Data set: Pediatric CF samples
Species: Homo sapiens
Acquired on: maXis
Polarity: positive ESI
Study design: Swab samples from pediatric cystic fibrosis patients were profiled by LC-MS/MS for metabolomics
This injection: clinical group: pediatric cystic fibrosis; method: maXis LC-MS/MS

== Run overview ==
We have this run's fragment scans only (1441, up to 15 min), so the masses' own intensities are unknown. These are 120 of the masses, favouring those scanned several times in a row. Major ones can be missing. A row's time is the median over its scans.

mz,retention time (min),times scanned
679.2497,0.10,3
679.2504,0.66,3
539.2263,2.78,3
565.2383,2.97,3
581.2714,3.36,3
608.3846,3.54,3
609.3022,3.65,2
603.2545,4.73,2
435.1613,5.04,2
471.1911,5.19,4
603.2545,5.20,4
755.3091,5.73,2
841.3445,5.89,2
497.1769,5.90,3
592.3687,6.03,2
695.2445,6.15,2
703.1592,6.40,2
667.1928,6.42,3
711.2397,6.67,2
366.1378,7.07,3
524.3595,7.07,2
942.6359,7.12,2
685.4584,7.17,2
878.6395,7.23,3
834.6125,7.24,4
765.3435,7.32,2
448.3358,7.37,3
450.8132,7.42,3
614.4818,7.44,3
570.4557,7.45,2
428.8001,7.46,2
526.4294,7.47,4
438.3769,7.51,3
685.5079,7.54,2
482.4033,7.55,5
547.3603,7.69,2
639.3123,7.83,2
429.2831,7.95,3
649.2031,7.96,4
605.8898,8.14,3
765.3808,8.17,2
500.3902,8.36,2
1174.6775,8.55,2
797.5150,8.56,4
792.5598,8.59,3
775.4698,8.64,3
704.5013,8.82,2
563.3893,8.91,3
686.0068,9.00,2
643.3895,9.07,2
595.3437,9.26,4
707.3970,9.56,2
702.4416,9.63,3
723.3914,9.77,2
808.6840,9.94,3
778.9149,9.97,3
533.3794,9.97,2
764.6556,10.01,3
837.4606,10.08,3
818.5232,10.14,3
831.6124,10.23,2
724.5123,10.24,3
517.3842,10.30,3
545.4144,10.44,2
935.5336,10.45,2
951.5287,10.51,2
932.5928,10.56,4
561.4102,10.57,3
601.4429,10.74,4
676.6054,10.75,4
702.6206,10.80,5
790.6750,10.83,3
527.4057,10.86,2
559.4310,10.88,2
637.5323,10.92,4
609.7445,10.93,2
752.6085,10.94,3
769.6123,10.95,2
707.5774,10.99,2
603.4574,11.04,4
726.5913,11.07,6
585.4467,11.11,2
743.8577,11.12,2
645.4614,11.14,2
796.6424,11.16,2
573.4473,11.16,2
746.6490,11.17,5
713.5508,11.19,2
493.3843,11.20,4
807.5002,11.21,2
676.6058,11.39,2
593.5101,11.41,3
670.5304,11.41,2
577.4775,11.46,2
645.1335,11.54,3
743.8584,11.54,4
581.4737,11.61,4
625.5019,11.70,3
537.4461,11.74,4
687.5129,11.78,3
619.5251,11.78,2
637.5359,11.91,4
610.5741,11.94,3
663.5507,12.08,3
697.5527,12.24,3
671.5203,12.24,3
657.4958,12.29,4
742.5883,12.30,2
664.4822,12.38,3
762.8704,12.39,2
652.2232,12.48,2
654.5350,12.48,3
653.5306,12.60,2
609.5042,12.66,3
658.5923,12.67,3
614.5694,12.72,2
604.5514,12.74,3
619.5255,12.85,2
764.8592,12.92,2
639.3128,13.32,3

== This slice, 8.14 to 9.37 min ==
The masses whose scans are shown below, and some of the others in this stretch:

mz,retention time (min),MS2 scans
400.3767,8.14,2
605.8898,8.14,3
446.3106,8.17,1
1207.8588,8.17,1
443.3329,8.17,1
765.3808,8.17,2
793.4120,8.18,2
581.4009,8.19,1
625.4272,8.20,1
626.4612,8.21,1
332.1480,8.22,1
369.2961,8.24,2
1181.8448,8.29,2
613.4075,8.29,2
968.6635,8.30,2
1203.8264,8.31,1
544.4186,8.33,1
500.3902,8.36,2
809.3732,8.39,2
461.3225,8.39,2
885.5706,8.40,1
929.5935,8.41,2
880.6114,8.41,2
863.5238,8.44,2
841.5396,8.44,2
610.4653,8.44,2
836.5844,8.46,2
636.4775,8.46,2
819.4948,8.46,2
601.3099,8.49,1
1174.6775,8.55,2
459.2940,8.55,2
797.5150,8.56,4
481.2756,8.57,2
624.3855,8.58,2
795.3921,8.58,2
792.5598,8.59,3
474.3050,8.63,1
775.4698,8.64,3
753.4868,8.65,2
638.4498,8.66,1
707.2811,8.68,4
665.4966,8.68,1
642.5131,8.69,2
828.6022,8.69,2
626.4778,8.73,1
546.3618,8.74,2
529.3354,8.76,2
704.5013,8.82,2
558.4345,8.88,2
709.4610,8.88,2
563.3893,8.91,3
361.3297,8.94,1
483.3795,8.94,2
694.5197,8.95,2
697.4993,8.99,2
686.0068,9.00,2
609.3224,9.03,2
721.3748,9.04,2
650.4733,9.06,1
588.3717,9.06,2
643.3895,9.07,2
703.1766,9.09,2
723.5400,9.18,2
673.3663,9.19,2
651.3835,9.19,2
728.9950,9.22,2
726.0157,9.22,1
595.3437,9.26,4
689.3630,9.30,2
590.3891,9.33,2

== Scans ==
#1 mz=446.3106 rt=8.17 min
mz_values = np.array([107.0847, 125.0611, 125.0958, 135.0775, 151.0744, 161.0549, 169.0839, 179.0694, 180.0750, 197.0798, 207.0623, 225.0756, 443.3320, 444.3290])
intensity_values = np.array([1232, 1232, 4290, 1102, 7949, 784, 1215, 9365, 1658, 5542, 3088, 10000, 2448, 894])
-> Likely formula C23H40O7 ([M+NH4]+, ion C23H44NO7+).
Peaks: 107.0847 C8H11+; 125.0958 C8H13O+; 151.0744 C9H11O2+; 179.0694 C10H11O3+; 197.0798 C10H13O4+; 225.0756 C11H13O5+

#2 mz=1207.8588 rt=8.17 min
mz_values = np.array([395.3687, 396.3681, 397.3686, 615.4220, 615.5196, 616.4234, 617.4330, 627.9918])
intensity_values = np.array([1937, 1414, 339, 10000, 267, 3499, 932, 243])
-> Tentative composition C70H120NaO14+. This ion alone may not settle the call. Much of the strong signal is not assigned to this ion.

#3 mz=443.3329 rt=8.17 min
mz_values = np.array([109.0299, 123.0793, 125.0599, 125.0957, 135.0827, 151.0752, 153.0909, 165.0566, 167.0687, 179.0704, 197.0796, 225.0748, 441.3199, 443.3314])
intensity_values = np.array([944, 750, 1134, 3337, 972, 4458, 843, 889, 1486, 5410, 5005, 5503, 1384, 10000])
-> Small ions: 125.0957 C8H13O+, 125.0599 C7H9O2+. Ranked ion formulas (unconfirmed): C23H48NaO6+ 0.09. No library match.

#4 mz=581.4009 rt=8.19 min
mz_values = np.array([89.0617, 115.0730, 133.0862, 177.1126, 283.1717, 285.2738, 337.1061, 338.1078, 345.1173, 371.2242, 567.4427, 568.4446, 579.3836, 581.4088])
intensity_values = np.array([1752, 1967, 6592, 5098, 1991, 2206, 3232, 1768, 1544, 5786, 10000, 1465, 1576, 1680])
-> Tentative composition C33H57O8+. A better scan would help confirm this. Much of the strong signal is not assigned to this ion.

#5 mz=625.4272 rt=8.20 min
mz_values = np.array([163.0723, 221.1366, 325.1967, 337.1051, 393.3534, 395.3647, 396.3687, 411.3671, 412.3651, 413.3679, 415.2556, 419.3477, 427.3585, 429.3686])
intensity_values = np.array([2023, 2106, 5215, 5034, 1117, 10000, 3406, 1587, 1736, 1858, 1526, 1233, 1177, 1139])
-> Tentative composition C35H61O9+. A better scan would help confirm this.

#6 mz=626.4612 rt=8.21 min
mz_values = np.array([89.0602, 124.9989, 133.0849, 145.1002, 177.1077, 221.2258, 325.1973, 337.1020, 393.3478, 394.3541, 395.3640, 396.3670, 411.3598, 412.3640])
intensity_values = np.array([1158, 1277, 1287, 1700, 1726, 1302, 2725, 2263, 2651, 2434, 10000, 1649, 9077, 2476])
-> Tentative composition C35H64NO8+. A better scan would help confirm this.

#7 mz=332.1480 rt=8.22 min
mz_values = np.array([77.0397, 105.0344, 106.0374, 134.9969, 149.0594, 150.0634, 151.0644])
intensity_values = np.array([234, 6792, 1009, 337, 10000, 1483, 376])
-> [M+NH4]+ of C18H18O5; best candidate, uncertain: Diethylene glycol dibenzoate, O=C(OCCOCCOC(=O)c1ccccc1)c1ccccc1. This ion alone may not settle the call.
Peaks: 149.0594 C9H9O2+

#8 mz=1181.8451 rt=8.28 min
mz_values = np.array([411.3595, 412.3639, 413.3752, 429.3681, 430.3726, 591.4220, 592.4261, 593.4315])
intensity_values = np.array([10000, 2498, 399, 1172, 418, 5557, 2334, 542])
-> The ion is C70H117O14+. Much of the strong signal is not assigned to this ion.

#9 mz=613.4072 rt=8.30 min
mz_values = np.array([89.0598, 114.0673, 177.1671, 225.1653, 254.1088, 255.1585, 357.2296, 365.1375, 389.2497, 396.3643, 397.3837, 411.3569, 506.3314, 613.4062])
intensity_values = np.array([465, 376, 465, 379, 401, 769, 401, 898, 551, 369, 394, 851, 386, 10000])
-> Tentative composition C35H58NaO7+. A better scan would help confirm this.
Peaks: 254.1088 C20H14+•; 255.1585 C14H23O4+; 389.2497 C18H38NaO7+; 397.3837 C29H49+; 411.3569 C27H48NaO+; 613.4062 C35H58NaO7+ (precursor)

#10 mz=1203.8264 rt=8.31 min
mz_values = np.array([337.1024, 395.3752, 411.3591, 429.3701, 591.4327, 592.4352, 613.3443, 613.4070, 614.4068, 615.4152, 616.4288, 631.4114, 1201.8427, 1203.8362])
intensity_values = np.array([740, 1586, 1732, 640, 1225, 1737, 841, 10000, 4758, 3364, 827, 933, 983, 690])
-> Tentative composition C70H116NaO14+. A better scan would help confirm this. Much of the strong signal is not assigned to this ion.

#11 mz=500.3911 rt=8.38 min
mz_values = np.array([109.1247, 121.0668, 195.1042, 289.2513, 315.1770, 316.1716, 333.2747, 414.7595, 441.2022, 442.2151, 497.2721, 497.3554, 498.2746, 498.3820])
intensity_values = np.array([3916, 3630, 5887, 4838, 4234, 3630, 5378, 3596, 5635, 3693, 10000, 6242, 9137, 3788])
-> Tentative composition C28H54NO6+. A better scan would help confirm this.

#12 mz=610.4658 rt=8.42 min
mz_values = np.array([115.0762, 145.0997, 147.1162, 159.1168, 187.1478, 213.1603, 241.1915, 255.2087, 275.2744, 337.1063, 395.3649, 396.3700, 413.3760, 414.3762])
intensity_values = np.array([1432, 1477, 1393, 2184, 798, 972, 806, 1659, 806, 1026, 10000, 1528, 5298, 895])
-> Likely formula C35H60O7 ([M+NH4]+, ion C35H64NO7+).

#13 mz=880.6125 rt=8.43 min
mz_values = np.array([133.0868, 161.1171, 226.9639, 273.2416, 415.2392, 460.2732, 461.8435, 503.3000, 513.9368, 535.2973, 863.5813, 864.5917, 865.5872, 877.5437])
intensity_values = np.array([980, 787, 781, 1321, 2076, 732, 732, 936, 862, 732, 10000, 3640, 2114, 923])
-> Small ions: 161.1171 C8H17O3+. No formula scored well. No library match.

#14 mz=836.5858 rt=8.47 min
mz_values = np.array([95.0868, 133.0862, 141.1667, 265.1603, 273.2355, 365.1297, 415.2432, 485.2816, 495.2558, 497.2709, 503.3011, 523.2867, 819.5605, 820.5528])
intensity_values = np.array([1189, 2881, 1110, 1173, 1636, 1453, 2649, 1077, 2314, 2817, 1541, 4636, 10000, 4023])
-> Losses from the precursor: NH3 to 819.5605. Small ions: 133.0862 C6H13O3+. No formula scored well. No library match.

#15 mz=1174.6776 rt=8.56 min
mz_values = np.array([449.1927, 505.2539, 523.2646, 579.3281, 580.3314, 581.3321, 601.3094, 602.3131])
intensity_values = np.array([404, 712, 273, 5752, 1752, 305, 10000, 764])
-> Tentative composition C56H106NO20P2+. This ion alone may not settle the call. Much of the strong signal is not assigned to this ion.

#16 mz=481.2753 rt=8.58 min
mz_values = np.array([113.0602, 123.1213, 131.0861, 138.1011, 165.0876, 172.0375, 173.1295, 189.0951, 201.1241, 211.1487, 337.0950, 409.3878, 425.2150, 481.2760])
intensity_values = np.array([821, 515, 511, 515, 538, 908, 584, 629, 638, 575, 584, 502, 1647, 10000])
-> Tentative composition C24H42NaO8+. This ion alone may not settle the call.

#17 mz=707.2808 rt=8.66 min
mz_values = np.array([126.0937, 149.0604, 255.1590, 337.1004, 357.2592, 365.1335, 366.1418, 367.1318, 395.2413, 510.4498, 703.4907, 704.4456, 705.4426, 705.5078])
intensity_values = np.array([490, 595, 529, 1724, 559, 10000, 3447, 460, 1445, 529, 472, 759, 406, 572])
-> Tentative composition C40H44NaO10+.
Peaks: 255.1590 C14H23O4+; 365.1335 C20H22NaO5+; 366.1418 C20H23NaO5+•; 367.1318 C25H19O3+

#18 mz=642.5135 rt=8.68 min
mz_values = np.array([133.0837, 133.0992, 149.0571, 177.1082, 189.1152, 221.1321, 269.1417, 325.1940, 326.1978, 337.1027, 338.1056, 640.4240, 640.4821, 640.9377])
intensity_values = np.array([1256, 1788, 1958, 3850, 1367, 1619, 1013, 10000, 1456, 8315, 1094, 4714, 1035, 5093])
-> The ion is C33H72NO10+. A better scan would help confirm this.

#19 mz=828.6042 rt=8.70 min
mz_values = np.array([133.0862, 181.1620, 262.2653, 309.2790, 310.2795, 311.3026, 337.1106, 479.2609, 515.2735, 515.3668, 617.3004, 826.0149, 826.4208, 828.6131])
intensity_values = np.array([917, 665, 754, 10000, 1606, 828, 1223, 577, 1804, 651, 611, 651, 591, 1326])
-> [M+NH4]+ of C42H82O14; a weak lead is CCCCCCCCC=CCCCCCCCC(=O)OCCOCCOCCOCCOCCOCCOCCOCCOCCOCCOCCOCCO or something close to it. A better scan would help confirm this.
Peaks: 133.0862 C6H13O3+; 309.2790 C20H37O2+; 337.1106 C13H21O10+

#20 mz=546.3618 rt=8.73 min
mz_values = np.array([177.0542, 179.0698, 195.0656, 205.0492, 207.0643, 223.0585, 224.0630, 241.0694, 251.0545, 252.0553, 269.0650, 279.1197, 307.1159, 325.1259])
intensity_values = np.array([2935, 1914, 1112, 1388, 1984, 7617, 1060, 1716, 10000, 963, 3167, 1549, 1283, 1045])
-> Likely formula C28H48O9 ([M+NH4]+, ion C28H52NO9+).
Peaks: 177.0542 C10H9O3+; 179.0698 C10H11O3+; 195.0656 C10H11O4+; 205.0492 C11H9O4+; 207.0643 C11H11O4+; 223.0585 C11H11O5+; 241.0694 C11H13O6+; 251.0545 C12H11O6+; 269.0650 C12H13O7+

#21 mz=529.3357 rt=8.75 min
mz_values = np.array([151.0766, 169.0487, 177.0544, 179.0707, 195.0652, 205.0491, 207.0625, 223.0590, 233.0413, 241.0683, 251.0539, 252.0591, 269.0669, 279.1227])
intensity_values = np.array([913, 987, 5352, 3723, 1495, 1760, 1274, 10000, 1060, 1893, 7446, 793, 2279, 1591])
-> Comes out with scan 20, and the two masses fit one molecule, C28H48O9, as [M+NH4]+ there and [M+H]+ here. So this ion is probably C28H49O9+.
Peaks: 169.0487 C8H9O4+; 177.0544 C10H9O3+; 179.0707 C10H11O3+; 195.0652 C10H11O4+; 205.0491 C11H9O4+; 223.0590 C11H11O5+; 251.0539 C12H11O6+; 279.1227 C15H19O5+

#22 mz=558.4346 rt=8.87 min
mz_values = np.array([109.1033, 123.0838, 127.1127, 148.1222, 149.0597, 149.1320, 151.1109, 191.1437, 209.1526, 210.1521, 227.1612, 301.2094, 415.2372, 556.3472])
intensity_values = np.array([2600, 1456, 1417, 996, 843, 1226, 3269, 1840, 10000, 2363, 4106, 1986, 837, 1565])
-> Tentative composition C31H60NO7+. A better scan would help confirm this.

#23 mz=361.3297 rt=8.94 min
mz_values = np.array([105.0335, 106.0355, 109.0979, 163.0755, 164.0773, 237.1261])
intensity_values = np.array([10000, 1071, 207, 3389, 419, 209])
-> Level 4: C21H44O4 | [M+H]+.

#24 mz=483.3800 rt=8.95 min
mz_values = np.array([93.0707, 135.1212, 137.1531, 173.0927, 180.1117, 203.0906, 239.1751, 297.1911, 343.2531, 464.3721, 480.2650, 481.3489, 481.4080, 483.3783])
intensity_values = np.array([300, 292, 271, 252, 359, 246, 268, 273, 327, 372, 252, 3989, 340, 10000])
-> Tentative composition C30H52NaO3+. A better scan would help confirm this.

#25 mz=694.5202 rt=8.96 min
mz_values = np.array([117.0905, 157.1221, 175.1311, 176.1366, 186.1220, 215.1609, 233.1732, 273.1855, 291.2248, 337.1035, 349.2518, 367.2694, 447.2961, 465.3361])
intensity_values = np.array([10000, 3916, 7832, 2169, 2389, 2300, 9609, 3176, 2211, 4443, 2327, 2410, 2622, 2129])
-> Small ions: 157.1221 C9H17O2+. No formula scored well. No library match.

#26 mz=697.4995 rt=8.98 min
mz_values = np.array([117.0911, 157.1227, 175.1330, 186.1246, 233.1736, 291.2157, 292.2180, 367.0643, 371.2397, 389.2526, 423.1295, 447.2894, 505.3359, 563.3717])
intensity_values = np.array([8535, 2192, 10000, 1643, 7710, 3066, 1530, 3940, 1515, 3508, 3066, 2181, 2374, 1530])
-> Small ions: 157.1227 C9H17O2+, 117.0911 C6H13O2+. No formula scored well. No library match.

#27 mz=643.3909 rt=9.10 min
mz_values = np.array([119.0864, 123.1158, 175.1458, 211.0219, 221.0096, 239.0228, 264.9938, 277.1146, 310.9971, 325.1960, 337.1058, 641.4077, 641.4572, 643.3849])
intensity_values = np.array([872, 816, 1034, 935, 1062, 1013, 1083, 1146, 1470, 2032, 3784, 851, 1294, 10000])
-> Small ions: 123.1158 C9H15+. No formula scored well. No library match.

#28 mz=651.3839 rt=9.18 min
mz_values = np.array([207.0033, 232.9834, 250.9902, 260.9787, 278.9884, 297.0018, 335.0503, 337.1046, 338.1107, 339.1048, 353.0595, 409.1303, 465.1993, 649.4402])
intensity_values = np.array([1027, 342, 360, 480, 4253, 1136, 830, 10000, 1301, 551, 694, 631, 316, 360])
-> Ranked ion formulas (unconfirmed): C34H55N2O10+ 0.09. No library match.

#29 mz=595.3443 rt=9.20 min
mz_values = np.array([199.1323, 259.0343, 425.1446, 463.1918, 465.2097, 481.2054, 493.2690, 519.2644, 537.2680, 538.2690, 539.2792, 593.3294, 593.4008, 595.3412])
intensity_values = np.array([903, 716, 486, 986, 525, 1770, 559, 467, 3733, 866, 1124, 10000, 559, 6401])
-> Tentative composition C30H52NaO10+.

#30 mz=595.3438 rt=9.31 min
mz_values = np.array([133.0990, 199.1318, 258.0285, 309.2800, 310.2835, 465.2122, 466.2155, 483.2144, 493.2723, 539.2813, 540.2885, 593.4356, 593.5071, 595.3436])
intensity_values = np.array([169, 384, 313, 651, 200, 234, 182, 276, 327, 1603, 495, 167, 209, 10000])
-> Losses from the precursor: C4H8 to 539.2813. No formula scored well. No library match.

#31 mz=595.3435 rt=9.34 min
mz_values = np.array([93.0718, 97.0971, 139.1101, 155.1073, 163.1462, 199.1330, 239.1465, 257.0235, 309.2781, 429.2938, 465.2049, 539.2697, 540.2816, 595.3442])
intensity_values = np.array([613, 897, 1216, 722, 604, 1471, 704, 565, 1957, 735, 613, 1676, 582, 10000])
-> No formula scored well. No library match.

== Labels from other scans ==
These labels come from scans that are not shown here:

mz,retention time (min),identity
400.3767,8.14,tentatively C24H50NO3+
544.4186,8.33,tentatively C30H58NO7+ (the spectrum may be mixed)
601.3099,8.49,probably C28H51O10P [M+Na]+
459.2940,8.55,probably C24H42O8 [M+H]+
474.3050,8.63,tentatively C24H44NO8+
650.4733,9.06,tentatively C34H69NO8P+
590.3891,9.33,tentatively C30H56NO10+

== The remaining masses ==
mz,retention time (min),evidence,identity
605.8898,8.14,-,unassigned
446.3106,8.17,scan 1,probably C23H40O7 [M+NH4]+
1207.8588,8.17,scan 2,tentatively C70H120NaO14+ (the spectrum may be mixed)
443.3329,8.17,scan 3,unassigned
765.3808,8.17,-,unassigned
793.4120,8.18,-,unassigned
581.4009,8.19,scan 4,tentatively C33H57O8+ (the spectrum may be mixed)
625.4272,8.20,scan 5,tentatively C35H61O9+
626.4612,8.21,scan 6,tentatively C35H64NO8+
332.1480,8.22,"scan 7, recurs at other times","tentatively Diethylene glycol dibenzoate, C18H18O5 [M+NH4]+, usually a lab contaminant (perhaps background, or a peak's tail)"
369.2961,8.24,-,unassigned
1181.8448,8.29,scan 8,probably C70H117O14+ (the spectrum may be mixed)
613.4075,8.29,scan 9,tentatively C35H58NaO7+
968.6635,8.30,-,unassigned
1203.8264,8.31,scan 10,tentatively C70H116NaO14+ (the spectrum may be mixed)
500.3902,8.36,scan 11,tentatively C28H54NO6+
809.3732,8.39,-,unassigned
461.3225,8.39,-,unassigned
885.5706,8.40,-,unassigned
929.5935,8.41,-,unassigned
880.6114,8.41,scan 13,unassigned
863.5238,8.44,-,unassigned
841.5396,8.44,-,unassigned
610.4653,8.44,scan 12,probably C35H60O7 [M+NH4]+
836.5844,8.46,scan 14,unassigned
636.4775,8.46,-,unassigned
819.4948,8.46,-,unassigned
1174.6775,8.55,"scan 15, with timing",probably [2M+NH4]+ of the molecule that gives 601.3099 (C28H51O10P)
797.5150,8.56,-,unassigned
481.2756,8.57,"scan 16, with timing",probably [M+Na]+ of the molecule that gives 459.2940 (C24H42O8)
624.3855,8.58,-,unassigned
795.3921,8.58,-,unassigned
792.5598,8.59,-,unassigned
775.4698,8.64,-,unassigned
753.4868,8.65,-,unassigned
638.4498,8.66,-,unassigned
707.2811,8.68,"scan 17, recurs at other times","tentatively C40H44NaO10+ (perhaps background, or a peak's tail)"
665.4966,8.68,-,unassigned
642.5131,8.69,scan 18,probably C33H72NO10+
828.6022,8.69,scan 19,"tentatively CCCCCCCCC=CCCCCCCCC(=O)OCCOCCOCCOCCOCCOCCOCCOCCOCCOCCOCCOCCO or an isomer, C42H82O14 [M+NH4]+, usually a lab contaminant"
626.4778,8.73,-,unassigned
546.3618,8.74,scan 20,probably C28H48O9 [M+NH4]+
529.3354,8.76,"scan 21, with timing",probably [M+H]+ of the molecule that gives 546.3618 (C28H48O9)
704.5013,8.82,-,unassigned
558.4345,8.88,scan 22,tentatively C31H60NO7+
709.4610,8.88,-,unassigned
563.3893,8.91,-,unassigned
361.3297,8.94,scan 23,probably C21H44O4 [M+H]+
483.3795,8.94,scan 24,tentatively C30H52NaO3+
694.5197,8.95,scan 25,unassigned
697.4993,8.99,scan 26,unassigned
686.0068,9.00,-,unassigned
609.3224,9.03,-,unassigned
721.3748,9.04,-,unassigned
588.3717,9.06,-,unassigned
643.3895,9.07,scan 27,unassigned
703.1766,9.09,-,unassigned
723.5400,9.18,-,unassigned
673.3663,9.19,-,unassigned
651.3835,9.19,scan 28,unassigned
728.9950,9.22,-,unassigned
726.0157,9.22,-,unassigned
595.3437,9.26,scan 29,tentatively C30H52NaO10+
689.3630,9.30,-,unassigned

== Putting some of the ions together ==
- At 8.49 min, 2 masses probably come from one molecule, C28H51O10P: 601.3099 [M+Na]+ and 1174.6775 [2M+NH4]+.
- At 8.55 min, 2 masses probably come from one molecule, C24H42O8: 459.2940 [M+H]+ and 481.2756 [M+Na]+.
- At 8.74 min, 2 masses probably come from one molecule, C28H48O9: 546.3618 [M+NH4]+ and 529.3354 [M+H]+.